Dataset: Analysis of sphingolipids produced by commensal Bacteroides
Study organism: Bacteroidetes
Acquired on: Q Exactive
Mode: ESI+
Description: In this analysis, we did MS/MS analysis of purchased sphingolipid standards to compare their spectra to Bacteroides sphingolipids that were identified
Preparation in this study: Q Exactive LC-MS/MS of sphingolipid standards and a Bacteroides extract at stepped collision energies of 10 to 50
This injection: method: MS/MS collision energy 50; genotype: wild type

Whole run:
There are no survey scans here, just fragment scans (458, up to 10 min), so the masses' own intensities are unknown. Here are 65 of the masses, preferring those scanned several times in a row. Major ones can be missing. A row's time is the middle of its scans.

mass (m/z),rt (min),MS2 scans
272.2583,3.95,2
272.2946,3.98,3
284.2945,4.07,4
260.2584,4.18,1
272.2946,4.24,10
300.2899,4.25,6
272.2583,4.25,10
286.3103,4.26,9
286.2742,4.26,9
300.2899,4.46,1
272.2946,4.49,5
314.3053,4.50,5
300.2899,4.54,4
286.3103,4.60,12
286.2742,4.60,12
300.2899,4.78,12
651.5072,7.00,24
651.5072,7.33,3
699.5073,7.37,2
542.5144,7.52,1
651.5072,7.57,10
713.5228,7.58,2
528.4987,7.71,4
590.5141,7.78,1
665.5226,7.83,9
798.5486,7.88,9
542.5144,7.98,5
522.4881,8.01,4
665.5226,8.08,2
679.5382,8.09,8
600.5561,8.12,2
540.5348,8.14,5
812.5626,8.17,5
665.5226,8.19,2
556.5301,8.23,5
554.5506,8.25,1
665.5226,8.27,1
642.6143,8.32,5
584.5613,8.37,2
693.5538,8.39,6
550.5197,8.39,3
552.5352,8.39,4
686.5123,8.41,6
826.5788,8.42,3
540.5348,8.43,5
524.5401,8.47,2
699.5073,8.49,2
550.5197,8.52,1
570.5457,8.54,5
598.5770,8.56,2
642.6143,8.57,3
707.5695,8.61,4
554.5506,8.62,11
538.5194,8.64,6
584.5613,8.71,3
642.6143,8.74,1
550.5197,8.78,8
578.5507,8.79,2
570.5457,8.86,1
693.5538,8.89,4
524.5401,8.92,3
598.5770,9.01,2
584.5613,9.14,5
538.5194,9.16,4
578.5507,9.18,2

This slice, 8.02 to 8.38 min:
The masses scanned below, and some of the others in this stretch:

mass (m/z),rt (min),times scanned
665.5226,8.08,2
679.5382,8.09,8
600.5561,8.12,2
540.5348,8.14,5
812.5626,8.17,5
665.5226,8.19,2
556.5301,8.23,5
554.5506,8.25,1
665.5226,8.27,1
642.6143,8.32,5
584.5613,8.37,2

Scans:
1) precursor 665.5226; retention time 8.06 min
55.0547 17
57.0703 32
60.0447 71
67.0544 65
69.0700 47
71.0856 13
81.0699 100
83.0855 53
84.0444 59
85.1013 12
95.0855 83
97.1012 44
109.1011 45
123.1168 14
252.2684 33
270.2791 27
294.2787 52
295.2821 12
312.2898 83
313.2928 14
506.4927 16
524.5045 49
Lipid PE-Cer 33:0;O3 (C35H73N2O7P, [M+H]+); chains and positions are not fixed. Confidence 0.91.
Peak assignments: m/z 524.5045 C33H66NO3+; m/z 506.4927 C33H64NO2+; m/z 312.2898 C19H38NO2+; m/z 294.2787 C19H36NO+; m/z 270.2791 C17H36NO+; m/z 252.2684 C17H34N+; m/z 123.1168 C9H15+; m/z 109.1011 C8H13+; m/z 97.1012 C7H13+; m/z 95.0855 C7H11+; m/z 85.1013 C6H13+; m/z 84.0444 C4H6NO+; m/z 83.0855 C6H11+; m/z 81.0699 C6H9+; m/z 71.0856 C5H11+; m/z 69.0700 C5H9+; m/z 67.0544 C5H7+; m/z 60.0447 C2H6NO+; m/z 57.0703 C4H9+; m/z 55.0547 C4H7+

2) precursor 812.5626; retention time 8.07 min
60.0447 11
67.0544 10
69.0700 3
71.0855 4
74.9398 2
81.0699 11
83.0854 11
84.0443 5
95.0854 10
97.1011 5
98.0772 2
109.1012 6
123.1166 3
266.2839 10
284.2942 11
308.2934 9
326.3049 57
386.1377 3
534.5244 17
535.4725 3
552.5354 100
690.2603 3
Tentatively the lipid PI-Cer 35:0;O3 (C41H82NO12P, [M+H]+). Confidence 0.56.
Peak assignments: m/z 552.5354 C35H70NO3+; m/z 534.5244 C35H68NO2+; m/z 326.3049 C20H40NO2+; m/z 284.2942 C18H38NO+; m/z 266.2839 C18H36N+; m/z 109.1012 C8H13+; m/z 97.1011 C7H13+; m/z 95.0854 C7H11+; m/z 84.0443 C4H6NO+; m/z 83.0854 C6H11+; m/z 81.0699 C6H9+; m/z 67.0544 C5H7+; m/z 60.0447 C2H6NO+

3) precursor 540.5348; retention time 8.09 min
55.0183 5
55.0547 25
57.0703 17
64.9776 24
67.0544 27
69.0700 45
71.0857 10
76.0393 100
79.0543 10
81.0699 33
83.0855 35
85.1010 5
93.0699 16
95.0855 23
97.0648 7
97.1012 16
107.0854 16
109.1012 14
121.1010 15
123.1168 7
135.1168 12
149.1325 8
Tentative formulas, best first: C34H70NO3+ 0.82. Top candidate: [M+H]+ of C34H69NO3. If C34H70NO3+: peaks explained: 149.1325 C11H17+, 135.1168 C10H15+, 123.1168 C9H15+, 121.1010 C9H13+, 109.1012 C8H13+, 107.0854 C8H11+, 97.1012 C7H13+, 97.0648 C6H9O+, 95.0855 C7H11+, 93.0699 C7H9+, 85.1010 C6H13+, 83.0855 C6H11+, 81.0699 C6H9+, 79.0543 C6H7+, 76.0393 C2H6NO2+, 71.0857 C5H11+, 69.0700 C5H9+, 67.0544 C5H7+, 57.0703 C4H9+, 55.0547 C4H7+, 55.0183 C3H3O+.

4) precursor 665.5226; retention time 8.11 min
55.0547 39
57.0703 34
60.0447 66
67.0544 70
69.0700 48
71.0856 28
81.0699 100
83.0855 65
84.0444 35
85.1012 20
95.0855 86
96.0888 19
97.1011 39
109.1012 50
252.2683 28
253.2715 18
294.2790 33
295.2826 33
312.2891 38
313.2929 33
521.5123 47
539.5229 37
Likely the lipid PE-Cer 33:0;O3 (C35H73N2O7P, [M+H]+). Confidence 0.89.
Peak assignments: m/z 312.2891 C19H38NO2+; m/z 294.2790 C19H36NO+; m/z 252.2683 C17H34N+; m/z 109.1012 C8H13+; m/z 97.1011 C7H13+; m/z 95.0855 C7H11+; m/z 85.1012 C6H13+; m/z 84.0444 C4H6NO+; m/z 83.0855 C6H11+; m/z 81.0699 C6H9+; m/z 71.0856 C5H11+; m/z 69.0700 C5H9+; m/z 67.0544 C5H7+; m/z 60.0447 C2H6NO+; m/z 57.0703 C4H9+; m/z 55.0547 C4H7+

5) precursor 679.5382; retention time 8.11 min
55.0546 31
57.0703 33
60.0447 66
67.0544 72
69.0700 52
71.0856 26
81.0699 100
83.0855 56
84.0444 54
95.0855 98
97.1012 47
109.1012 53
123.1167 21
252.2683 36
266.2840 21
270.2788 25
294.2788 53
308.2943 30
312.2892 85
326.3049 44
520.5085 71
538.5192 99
Tentatively the lipid PE-Cer 34:0;O3 (C36H75N2O7P, [M+H]+). Confidence 0.64.
Peak assignments: m/z 538.5192 C34H68NO3+; m/z 520.5085 C34H66NO2+; m/z 326.3049 C20H40NO2+; m/z 312.2892 C19H38NO2+; m/z 308.2943 C20H38NO+; m/z 294.2788 C19H36NO+; m/z 270.2788 C17H36NO+; m/z 266.2840 C18H36N+; m/z 252.2683 C17H34N+; m/z 123.1167 C9H15+; m/z 109.1012 C8H13+; m/z 97.1012 C7H13+; m/z 95.0855 C7H11+; m/z 84.0444 C4H6NO+; m/z 83.0855 C6H11+; m/z 81.0699 C6H9+; m/z 71.0856 C5H11+; m/z 69.0700 C5H9+; m/z 67.0544 C5H7+; m/z 60.0447 C2H6NO+; m/z 57.0703 C4H9+; m/z 55.0546 C4H7+

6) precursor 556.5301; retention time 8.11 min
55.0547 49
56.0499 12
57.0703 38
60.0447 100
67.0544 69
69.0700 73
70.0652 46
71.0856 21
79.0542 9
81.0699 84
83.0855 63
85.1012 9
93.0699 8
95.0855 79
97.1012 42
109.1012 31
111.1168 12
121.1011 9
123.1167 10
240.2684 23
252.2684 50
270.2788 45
The ion is C34H70NO4+. Confidence 1.00.
Peak assignments: m/z 270.2788 C17H36NO+; m/z 252.2684 C17H34N+; m/z 240.2684 C16H34N+; m/z 123.1167 C9H15+; m/z 121.1011 C9H13+; m/z 111.1168 C8H15+; m/z 109.1012 C8H13+; m/z 97.1012 C7H13+; m/z 95.0855 C7H11+; m/z 93.0699 C7H9+; m/z 85.1012 C6H13+; m/z 83.0855 C6H11+; m/z 81.0699 C6H9+; m/z 79.0542 C6H7+; m/z 71.0856 C5H11+; m/z 70.0652 C4H8N+; m/z 69.0700 C5H9+; m/z 67.0544 C5H7+; m/z 60.0447 C2H6NO+; m/z 57.0703 C4H9+; m/z 56.0499 C3H6N+; m/z 55.0547 C4H7+

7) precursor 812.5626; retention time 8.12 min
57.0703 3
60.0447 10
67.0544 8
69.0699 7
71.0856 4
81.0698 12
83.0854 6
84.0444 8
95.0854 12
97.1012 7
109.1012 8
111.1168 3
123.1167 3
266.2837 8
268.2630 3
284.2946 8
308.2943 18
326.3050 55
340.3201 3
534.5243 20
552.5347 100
Tentatively the lipid PI-Cer 35:0;O3 (C41H82NO12P, [M+H]+). Confidence 0.56.
Peak assignments: m/z 552.5347 C35H70NO3+; m/z 534.5243 C35H68NO2+; m/z 326.3050 C20H40NO2+; m/z 308.2943 C20H38NO+; m/z 284.2946 C18H38NO+; m/z 266.2837 C18H36N+; m/z 109.1012 C8H13+; m/z 97.1012 C7H13+; m/z 95.0854 C7H11+; m/z 84.0444 C4H6NO+; m/z 83.0854 C6H11+; m/z 81.0698 C6H9+; m/z 71.0856 C5H11+; m/z 69.0699 C5H9+; m/z 67.0544 C5H7+; m/z 60.0447 C2H6NO+

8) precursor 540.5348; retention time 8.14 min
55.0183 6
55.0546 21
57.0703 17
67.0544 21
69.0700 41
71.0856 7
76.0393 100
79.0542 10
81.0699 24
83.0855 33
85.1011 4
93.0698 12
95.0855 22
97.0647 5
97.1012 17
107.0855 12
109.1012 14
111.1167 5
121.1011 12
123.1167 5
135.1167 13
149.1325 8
Formula only (level 4): C34H69NO3, [M+H]+.
Peak assignments: m/z 149.1325 C11H17+; m/z 135.1167 C10H15+; m/z 123.1167 C9H15+; m/z 121.1011 C9H13+; m/z 111.1167 C8H15+; m/z 109.1012 C8H13+; m/z 107.0855 C8H11+; m/z 97.1012 C7H13+; m/z 97.0647 C6H9O+; m/z 95.0855 C7H11+; m/z 93.0698 C7H9+; m/z 83.0855 C6H11+; m/z 81.0699 C6H9+; m/z 79.0542 C6H7+; m/z 76.0393 C2H6NO2+; m/z 71.0856 C5H11+; m/z 69.0700 C5H9+; m/z 67.0544 C5H7+; m/z 57.0703 C4H9+; m/z 55.0546 C4H7+; m/z 55.0183 C3H3O+

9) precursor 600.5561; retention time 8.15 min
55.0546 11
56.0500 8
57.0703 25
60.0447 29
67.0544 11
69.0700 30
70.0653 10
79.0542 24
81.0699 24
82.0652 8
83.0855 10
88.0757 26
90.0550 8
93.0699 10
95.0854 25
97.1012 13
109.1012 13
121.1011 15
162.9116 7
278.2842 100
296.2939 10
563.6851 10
Tentative composition C36H74NO5+. Confidence 0.84.
Peak assignments: m/z 296.2939 C19H38NO+; m/z 278.2842 C19H36N+; m/z 121.1011 C9H13+; m/z 109.1012 C8H13+; m/z 97.1012 C7H13+; m/z 95.0854 C7H11+; m/z 93.0699 C7H9+; m/z 90.0550 C3H8NO2+; m/z 88.0757 C4H10NO+; m/z 83.0855 C6H11+; m/z 82.0652 C5H8N+; m/z 81.0699 C6H9+; m/z 79.0542 C6H7+; m/z 70.0653 C4H8N+; m/z 69.0700 C5H9+; m/z 67.0544 C5H7+; m/z 60.0447 C2H6NO+; m/z 57.0703 C4H9+; m/z 56.0500 C3H6N+; m/z 55.0546 C4H7+

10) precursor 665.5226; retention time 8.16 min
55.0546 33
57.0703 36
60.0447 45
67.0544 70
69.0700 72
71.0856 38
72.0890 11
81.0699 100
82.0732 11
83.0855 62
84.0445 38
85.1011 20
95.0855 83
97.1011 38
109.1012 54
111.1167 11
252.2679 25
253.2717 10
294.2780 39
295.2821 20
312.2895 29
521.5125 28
Likely the lipid PE-Cer 33:0;O3 (C35H73N2O7P, [M+H]+). Confidence 0.89.
Peak assignments: m/z 312.2895 C19H38NO2+; m/z 294.2780 C19H36NO+; m/z 252.2679 C17H34N+; m/z 111.1167 C8H15+; m/z 109.1012 C8H13+; m/z 97.1011 C7H13+; m/z 95.0855 C7H11+; m/z 85.1011 C6H13+; m/z 84.0445 C4H6NO+; m/z 83.0855 C6H11+; m/z 81.0699 C6H9+; m/z 71.0856 C5H11+; m/z 69.0700 C5H9+; m/z 67.0544 C5H7+; m/z 60.0447 C2H6NO+; m/z 57.0703 C4H9+; m/z 55.0546 C4H7+

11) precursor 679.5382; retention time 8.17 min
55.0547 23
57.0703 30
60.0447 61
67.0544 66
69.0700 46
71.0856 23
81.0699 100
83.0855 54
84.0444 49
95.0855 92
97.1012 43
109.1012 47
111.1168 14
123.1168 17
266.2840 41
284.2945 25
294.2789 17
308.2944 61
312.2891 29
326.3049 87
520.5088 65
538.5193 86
Tentatively the lipid PE-Cer 34:0;O3 (C36H75N2O7P, [M+H]+). Confidence 0.64.
Peak assignments: m/z 538.5193 C34H68NO3+; m/z 520.5088 C34H66NO2+; m/z 326.3049 C20H40NO2+; m/z 312.2891 C19H38NO2+; m/z 308.2944 C20H38NO+; m/z 294.2789 C19H36NO+; m/z 284.2945 C18H38NO+; m/z 266.2840 C18H36N+; m/z 123.1168 C9H15+; m/z 111.1168 C8H15+; m/z 109.1012 C8H13+; m/z 97.1012 C7H13+; m/z 95.0855 C7H11+; m/z 84.0444 C4H6NO+; m/z 83.0855 C6H11+; m/z 81.0699 C6H9+; m/z 71.0856 C5H11+; m/z 69.0700 C5H9+; m/z 67.0544 C5H7+; m/z 60.0447 C2H6NO+; m/z 57.0703 C4H9+; m/z 55.0547 C4H7+

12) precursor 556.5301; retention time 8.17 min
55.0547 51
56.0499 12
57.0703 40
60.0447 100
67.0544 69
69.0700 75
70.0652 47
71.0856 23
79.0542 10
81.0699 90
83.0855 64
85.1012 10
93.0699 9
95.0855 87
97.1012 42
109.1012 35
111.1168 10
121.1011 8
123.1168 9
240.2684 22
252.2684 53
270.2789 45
The ion is C34H70NO4+. Confidence 1.00.
Peak assignments: m/z 270.2789 C17H36NO+; m/z 252.2684 C17H34N+; m/z 240.2684 C16H34N+; m/z 123.1168 C9H15+; m/z 121.1011 C9H13+; m/z 111.1168 C8H15+; m/z 109.1012 C8H13+; m/z 97.1012 C7H13+; m/z 95.0855 C7H11+; m/z 93.0699 C7H9+; m/z 85.1012 C6H13+; m/z 83.0855 C6H11+; m/z 81.0699 C6H9+; m/z 79.0542 C6H7+; m/z 71.0856 C5H11+; m/z 70.0652 C4H8N+; m/z 69.0700 C5H9+; m/z 67.0544 C5H7+; m/z 60.0447 C2H6NO+; m/z 57.0703 C4H9+; m/z 56.0499 C3H6N+; m/z 55.0547 C4H7+

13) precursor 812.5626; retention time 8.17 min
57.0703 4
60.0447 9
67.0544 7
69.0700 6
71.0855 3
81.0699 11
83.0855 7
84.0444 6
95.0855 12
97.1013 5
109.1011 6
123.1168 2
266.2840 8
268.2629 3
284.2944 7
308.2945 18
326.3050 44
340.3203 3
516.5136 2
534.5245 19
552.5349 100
Tentatively the lipid PI-Cer 35:0;O3 (C41H82NO12P, [M+H]+). Confidence 0.56.
Peak assignments: m/z 552.5349 C35H70NO3+; m/z 534.5245 C35H68NO2+; m/z 326.3050 C20H40NO2+; m/z 308.2945 C20H38NO+; m/z 284.2944 C18H38NO+; m/z 266.2840 C18H36N+; m/z 109.1011 C8H13+; m/z 97.1013 C7H13+; m/z 95.0855 C7H11+; m/z 84.0444 C4H6NO+; m/z 83.0855 C6H11+; m/z 81.0699 C6H9+; m/z 69.0700 C5H9+; m/z 67.0544 C5H7+; m/z 60.0447 C2H6NO+; m/z 57.0703 C4H9+

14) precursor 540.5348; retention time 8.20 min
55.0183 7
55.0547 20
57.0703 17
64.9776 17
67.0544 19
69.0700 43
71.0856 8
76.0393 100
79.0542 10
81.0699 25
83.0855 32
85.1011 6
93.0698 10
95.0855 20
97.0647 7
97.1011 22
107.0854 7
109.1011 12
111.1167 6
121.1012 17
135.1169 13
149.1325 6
Tentative formulas, best first: C34H70NO3+ 0.77. Top candidate: [M+H]+ of C34H69NO3. If C34H70NO3+: fragments: 149.1325 C11H17+, 135.1169 C10H15+, 121.1012 C9H13+, 111.1167 C8H15+, 109.1011 C8H13+, 107.0854 C8H11+, 97.1011 C7H13+, 97.0647 C6H9O+, 95.0855 C7H11+, 93.0698 C7H9+, 85.1011 C6H13+, 83.0855 C6H11+, 81.0699 C6H9+, 79.0542 C6H7+, 76.0393 C2H6NO2+, 71.0856 C5H11+, 69.0700 C5H9+, 67.0544 C5H7+, 57.0703 C4H9+, 55.0547 C4H7+, 55.0183 C3H3O+.

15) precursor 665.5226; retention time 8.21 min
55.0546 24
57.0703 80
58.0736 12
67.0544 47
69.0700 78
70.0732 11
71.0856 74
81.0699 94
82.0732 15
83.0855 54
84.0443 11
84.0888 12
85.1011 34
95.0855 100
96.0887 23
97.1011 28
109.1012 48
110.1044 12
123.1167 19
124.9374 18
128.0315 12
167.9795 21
Likely the lipid PE-Cer 33:0;O3 (C35H73N2O7P, [M+H]+). A better scan would help confirm this. Confidence 0.85.
Peak assignments: m/z 123.1167 C9H15+; m/z 109.1012 C8H13+; m/z 97.1011 C7H13+; m/z 95.0855 C7H11+; m/z 85.1011 C6H13+; m/z 84.0443 C4H6NO+; m/z 83.0855 C6H11+; m/z 81.0699 C6H9+; m/z 71.0856 C5H11+; m/z 69.0700 C5H9+; m/z 67.0544 C5H7+; m/z 57.0703 C4H9+; m/z 55.0546 C4H7+

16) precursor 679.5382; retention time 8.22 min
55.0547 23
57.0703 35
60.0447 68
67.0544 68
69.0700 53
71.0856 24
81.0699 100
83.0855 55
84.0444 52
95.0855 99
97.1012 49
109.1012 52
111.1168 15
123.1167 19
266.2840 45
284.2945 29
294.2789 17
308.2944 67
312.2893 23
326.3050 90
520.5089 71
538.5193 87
Tentatively the lipid PE-Cer 34:0;O3 (C36H75N2O7P, [M+H]+). Confidence 0.64.
Peak assignments: m/z 538.5193 C34H68NO3+; m/z 520.5089 C34H66NO2+; m/z 326.3050 C20H40NO2+; m/z 312.2893 C19H38NO2+; m/z 308.2944 C20H38NO+; m/z 294.2789 C19H36NO+; m/z 284.2945 C18H38NO+; m/z 266.2840 C18H36N+; m/z 123.1167 C9H15+; m/z 111.1168 C8H15+; m/z 109.1012 C8H13+; m/z 97.1012 C7H13+; m/z 95.0855 C7H11+; m/z 84.0444 C4H6NO+; m/z 83.0855 C6H11+; m/z 81.0699 C6H9+; m/z 71.0856 C5H11+; m/z 69.0700 C5H9+; m/z 67.0544 C5H7+; m/z 60.0447 C2H6NO+; m/z 57.0703 C4H9+; m/z 55.0547 C4H7+

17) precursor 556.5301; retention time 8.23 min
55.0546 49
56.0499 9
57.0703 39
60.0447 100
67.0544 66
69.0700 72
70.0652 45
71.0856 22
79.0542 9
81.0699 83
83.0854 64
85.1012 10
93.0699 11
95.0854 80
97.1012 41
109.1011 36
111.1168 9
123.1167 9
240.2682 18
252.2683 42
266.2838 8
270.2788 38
The ion is C34H70NO4+. Confidence 1.00.
Peak assignments: m/z 270.2788 C17H36NO+; m/z 266.2838 C18H36N+; m/z 252.2683 C17H34N+; m/z 240.2682 C16H34N+; m/z 123.1167 C9H15+; m/z 111.1168 C8H15+; m/z 109.1011 C8H13+; m/z 97.1012 C7H13+; m/z 95.0854 C7H11+; m/z 93.0699 C7H9+; m/z 85.1012 C6H13+; m/z 83.0854 C6H11+; m/z 81.0699 C6H9+; m/z 79.0542 C6H7+; m/z 71.0856 C5H11+; m/z 70.0652 C4H8N+; m/z 69.0700 C5H9+; m/z 67.0544 C5H7+; m/z 60.0447 C2H6NO+; m/z 57.0703 C4H9+; m/z 56.0499 C3H6N+; m/z 55.0546 C4H7+

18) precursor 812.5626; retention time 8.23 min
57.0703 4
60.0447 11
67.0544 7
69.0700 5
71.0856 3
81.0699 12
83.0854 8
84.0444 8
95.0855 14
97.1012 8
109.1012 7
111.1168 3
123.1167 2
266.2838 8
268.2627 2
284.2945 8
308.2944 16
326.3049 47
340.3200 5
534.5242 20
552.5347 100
Tentatively the lipid PI-Cer 35:0;O3 (C41H82NO12P, [M+H]+). Confidence 0.56.
Peak assignments: m/z 552.5347 C35H70NO3+; m/z 534.5242 C35H68NO2+; m/z 340.3200 C21H42NO2+; m/z 326.3049 C20H40NO2+; m/z 308.2944 C20H38NO+; m/z 284.2945 C18H38NO+; m/z 266.2838 C18H36N+; m/z 109.1012 C8H13+; m/z 97.1012 C7H13+; m/z 95.0855 C7H11+; m/z 84.0444 C4H6NO+; m/z 83.0854 C6H11+; m/z 81.0699 C6H9+; m/z 69.0700 C5H9+; m/z 67.0544 C5H7+; m/z 60.0447 C2H6NO+

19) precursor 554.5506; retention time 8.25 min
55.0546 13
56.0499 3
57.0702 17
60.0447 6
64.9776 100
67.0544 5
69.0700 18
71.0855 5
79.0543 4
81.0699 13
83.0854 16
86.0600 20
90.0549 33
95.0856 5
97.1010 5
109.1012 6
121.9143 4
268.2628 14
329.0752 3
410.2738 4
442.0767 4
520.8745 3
Small ions: 109.1012 C8H13+, 97.1010 C7H13+, 90.0549 C3H8NO2+, 86.0600 C4H8NO+, 83.0854 C6H11+, 81.0699 C6H9+, 71.0855 C5H11+, 69.0700 C5H9+, 60.0447 C2H6NO+, 57.0702 C4H9+, 55.0546 C4H7+.

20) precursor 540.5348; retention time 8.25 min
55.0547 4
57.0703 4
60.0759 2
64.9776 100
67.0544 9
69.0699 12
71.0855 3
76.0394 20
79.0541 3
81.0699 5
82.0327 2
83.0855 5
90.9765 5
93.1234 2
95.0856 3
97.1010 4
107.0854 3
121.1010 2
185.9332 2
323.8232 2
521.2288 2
Small ions: 83.0855 C6H11+, 76.0394 C2H6NO2+, 69.0699 C5H9+, 67.0544 C5H7+.

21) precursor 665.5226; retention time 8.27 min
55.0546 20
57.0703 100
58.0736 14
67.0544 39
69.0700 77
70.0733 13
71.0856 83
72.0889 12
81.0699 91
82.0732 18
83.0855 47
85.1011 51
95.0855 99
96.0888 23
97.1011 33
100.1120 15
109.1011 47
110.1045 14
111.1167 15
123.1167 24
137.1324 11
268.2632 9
Likely the lipid PE-Cer 33:0;O3 (C35H73N2O7P, [M+H]+). A better scan would help confirm this. Confidence 0.81.
Peak assignments: m/z 268.2632 C17H34NO+; m/z 137.1324 C10H17+; m/z 123.1167 C9H15+; m/z 111.1167 C8H15+; m/z 109.1011 C8H13+; m/z 100.1120 C6H14N+; m/z 97.1011 C7H13+; m/z 95.0855 C7H11+; m/z 85.1011 C6H13+; m/z 83.0855 C6H11+; m/z 81.0699 C6H9+; m/z 71.0856 C5H11+; m/z 69.0700 C5H9+; m/z 67.0544 C5H7+; m/z 57.0703 C4H9+; m/z 55.0546 C4H7+

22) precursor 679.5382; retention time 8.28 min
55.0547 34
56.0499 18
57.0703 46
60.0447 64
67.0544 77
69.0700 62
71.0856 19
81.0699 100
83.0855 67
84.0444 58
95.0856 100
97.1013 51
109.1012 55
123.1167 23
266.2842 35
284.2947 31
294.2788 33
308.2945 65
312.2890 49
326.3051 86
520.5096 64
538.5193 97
Tentatively the lipid PE-Cer 34:0;O3 (C36H75N2O7P, [M+H]+). Confidence 0.64.
Peak assignments: m/z 538.5193 C34H68NO3+; m/z 520.5096 C34H66NO2+; m/z 326.3051 C20H40NO2+; m/z 312.2890 C19H38NO2+; m/z 308.2945 C20H38NO+; m/z 294.2788 C19H36NO+; m/z 284.2947 C18H38NO+; m/z 266.2842 C18H36N+; m/z 123.1167 C9H15+; m/z 109.1012 C8H13+; m/z 97.1013 C7H13+; m/z 95.0856 C7H11+; m/z 84.0444 C4H6NO+; m/z 83.0855 C6H11+; m/z 81.0699 C6H9+; m/z 71.0856 C5H11+; m/z 69.0700 C5H9+; m/z 67.0544 C5H7+; m/z 60.0447 C2H6NO+; m/z 57.0703 C4H9+; m/z 56.0499 C3H6N+; m/z 55.0547 C4H7+

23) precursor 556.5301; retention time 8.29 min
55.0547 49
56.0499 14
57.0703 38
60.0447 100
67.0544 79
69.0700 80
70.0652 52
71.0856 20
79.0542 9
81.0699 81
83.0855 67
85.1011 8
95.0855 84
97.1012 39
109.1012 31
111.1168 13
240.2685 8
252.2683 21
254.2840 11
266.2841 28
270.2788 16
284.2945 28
The ion is C34H70NO4+. Confidence 1.00.
Peak assignments: m/z 284.2945 C18H38NO+; m/z 270.2788 C17H36NO+; m/z 266.2841 C18H36N+; m/z 254.2840 C17H36N+; m/z 252.2683 C17H34N+; m/z 240.2685 C16H34N+; m/z 111.1168 C8H15+; m/z 109.1012 C8H13+; m/z 97.1012 C7H13+; m/z 95.0855 C7H11+; m/z 85.1011 C6H13+; m/z 83.0855 C6H11+; m/z 81.0699 C6H9+; m/z 79.0542 C6H7+; m/z 71.0856 C5H11+; m/z 70.0652 C4H8N+; m/z 69.0700 C5H9+; m/z 67.0544 C5H7+; m/z 60.0447 C2H6NO+; m/z 57.0703 C4H9+; m/z 56.0499 C3H6N+; m/z 55.0547 C4H7+

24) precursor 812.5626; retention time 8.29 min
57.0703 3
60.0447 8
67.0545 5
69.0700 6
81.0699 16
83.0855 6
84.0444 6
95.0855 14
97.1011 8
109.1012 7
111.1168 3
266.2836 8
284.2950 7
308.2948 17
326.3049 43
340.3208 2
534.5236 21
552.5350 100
Tentatively the lipid PI-Cer 35:0;O3 (C41H82NO12P, [M+H]+). Confidence 0.56.
Peak assignments: m/z 552.5350 C35H70NO3+; m/z 534.5236 C35H68NO2+; m/z 326.3049 C20H40NO2+; m/z 308.2948 C20H38NO+; m/z 284.2950 C18H38NO+; m/z 266.2836 C18H36N+; m/z 109.1012 C8H13+; m/z 97.1011 C7H13+; m/z 95.0855 C7H11+; m/z 84.0444 C4H6NO+; m/z 83.0855 C6H11+; m/z 81.0699 C6H9+; m/z 69.0700 C5H9+; m/z 67.0545 C5H7+; m/z 60.0447 C2H6NO+

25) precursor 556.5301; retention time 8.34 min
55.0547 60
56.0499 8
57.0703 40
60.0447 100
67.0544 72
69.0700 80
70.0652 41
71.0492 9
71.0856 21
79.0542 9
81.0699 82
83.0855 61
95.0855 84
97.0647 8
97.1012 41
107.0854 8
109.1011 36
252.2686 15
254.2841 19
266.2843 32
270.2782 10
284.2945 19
The ion is C34H70NO4+. Confidence 1.00.
Peak assignments: m/z 284.2945 C18H38NO+; m/z 270.2782 C17H36NO+; m/z 266.2843 C18H36N+; m/z 254.2841 C17H36N+; m/z 252.2686 C17H34N+; m/z 109.1011 C8H13+; m/z 107.0854 C8H11+; m/z 97.1012 C7H13+; m/z 97.0647 C6H9O+; m/z 95.0855 C7H11+; m/z 83.0855 C6H11+; m/z 81.0699 C6H9+; m/z 79.0542 C6H7+; m/z 71.0856 C5H11+; m/z 71.0492 C4H7O+; m/z 70.0652 C4H8N+; m/z 69.0700 C5H9+; m/z 67.0544 C5H7+; m/z 60.0447 C2H6NO+; m/z 57.0703 C4H9+; m/z 56.0499 C3H6N+; m/z 55.0547 C4H7+

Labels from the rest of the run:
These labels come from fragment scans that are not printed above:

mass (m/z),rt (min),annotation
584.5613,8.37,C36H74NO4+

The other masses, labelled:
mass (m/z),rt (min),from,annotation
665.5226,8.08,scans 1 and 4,"PE-Cer 33:0;O3, C35H73N2O7P [M+H]+"
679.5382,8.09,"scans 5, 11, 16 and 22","tentatively PE-Cer 34:0;O3, C36H75N2O7P [M+H]+"
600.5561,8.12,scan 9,tentatively C36H74NO5+
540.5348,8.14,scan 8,probably C34H69NO3 [M+H]+
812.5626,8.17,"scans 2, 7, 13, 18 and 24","tentatively PI-Cer 35:0;O3, C41H82NO12P [M+H]+"
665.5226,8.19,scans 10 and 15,"likely PE-Cer 33:0;O3, C35H73N2O7P [M+H]+"
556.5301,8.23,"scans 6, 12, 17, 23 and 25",C34H70NO4+
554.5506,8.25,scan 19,unknown
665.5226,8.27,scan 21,"likely PE-Cer 33:0;O3, C35H73N2O7P [M+H]+"
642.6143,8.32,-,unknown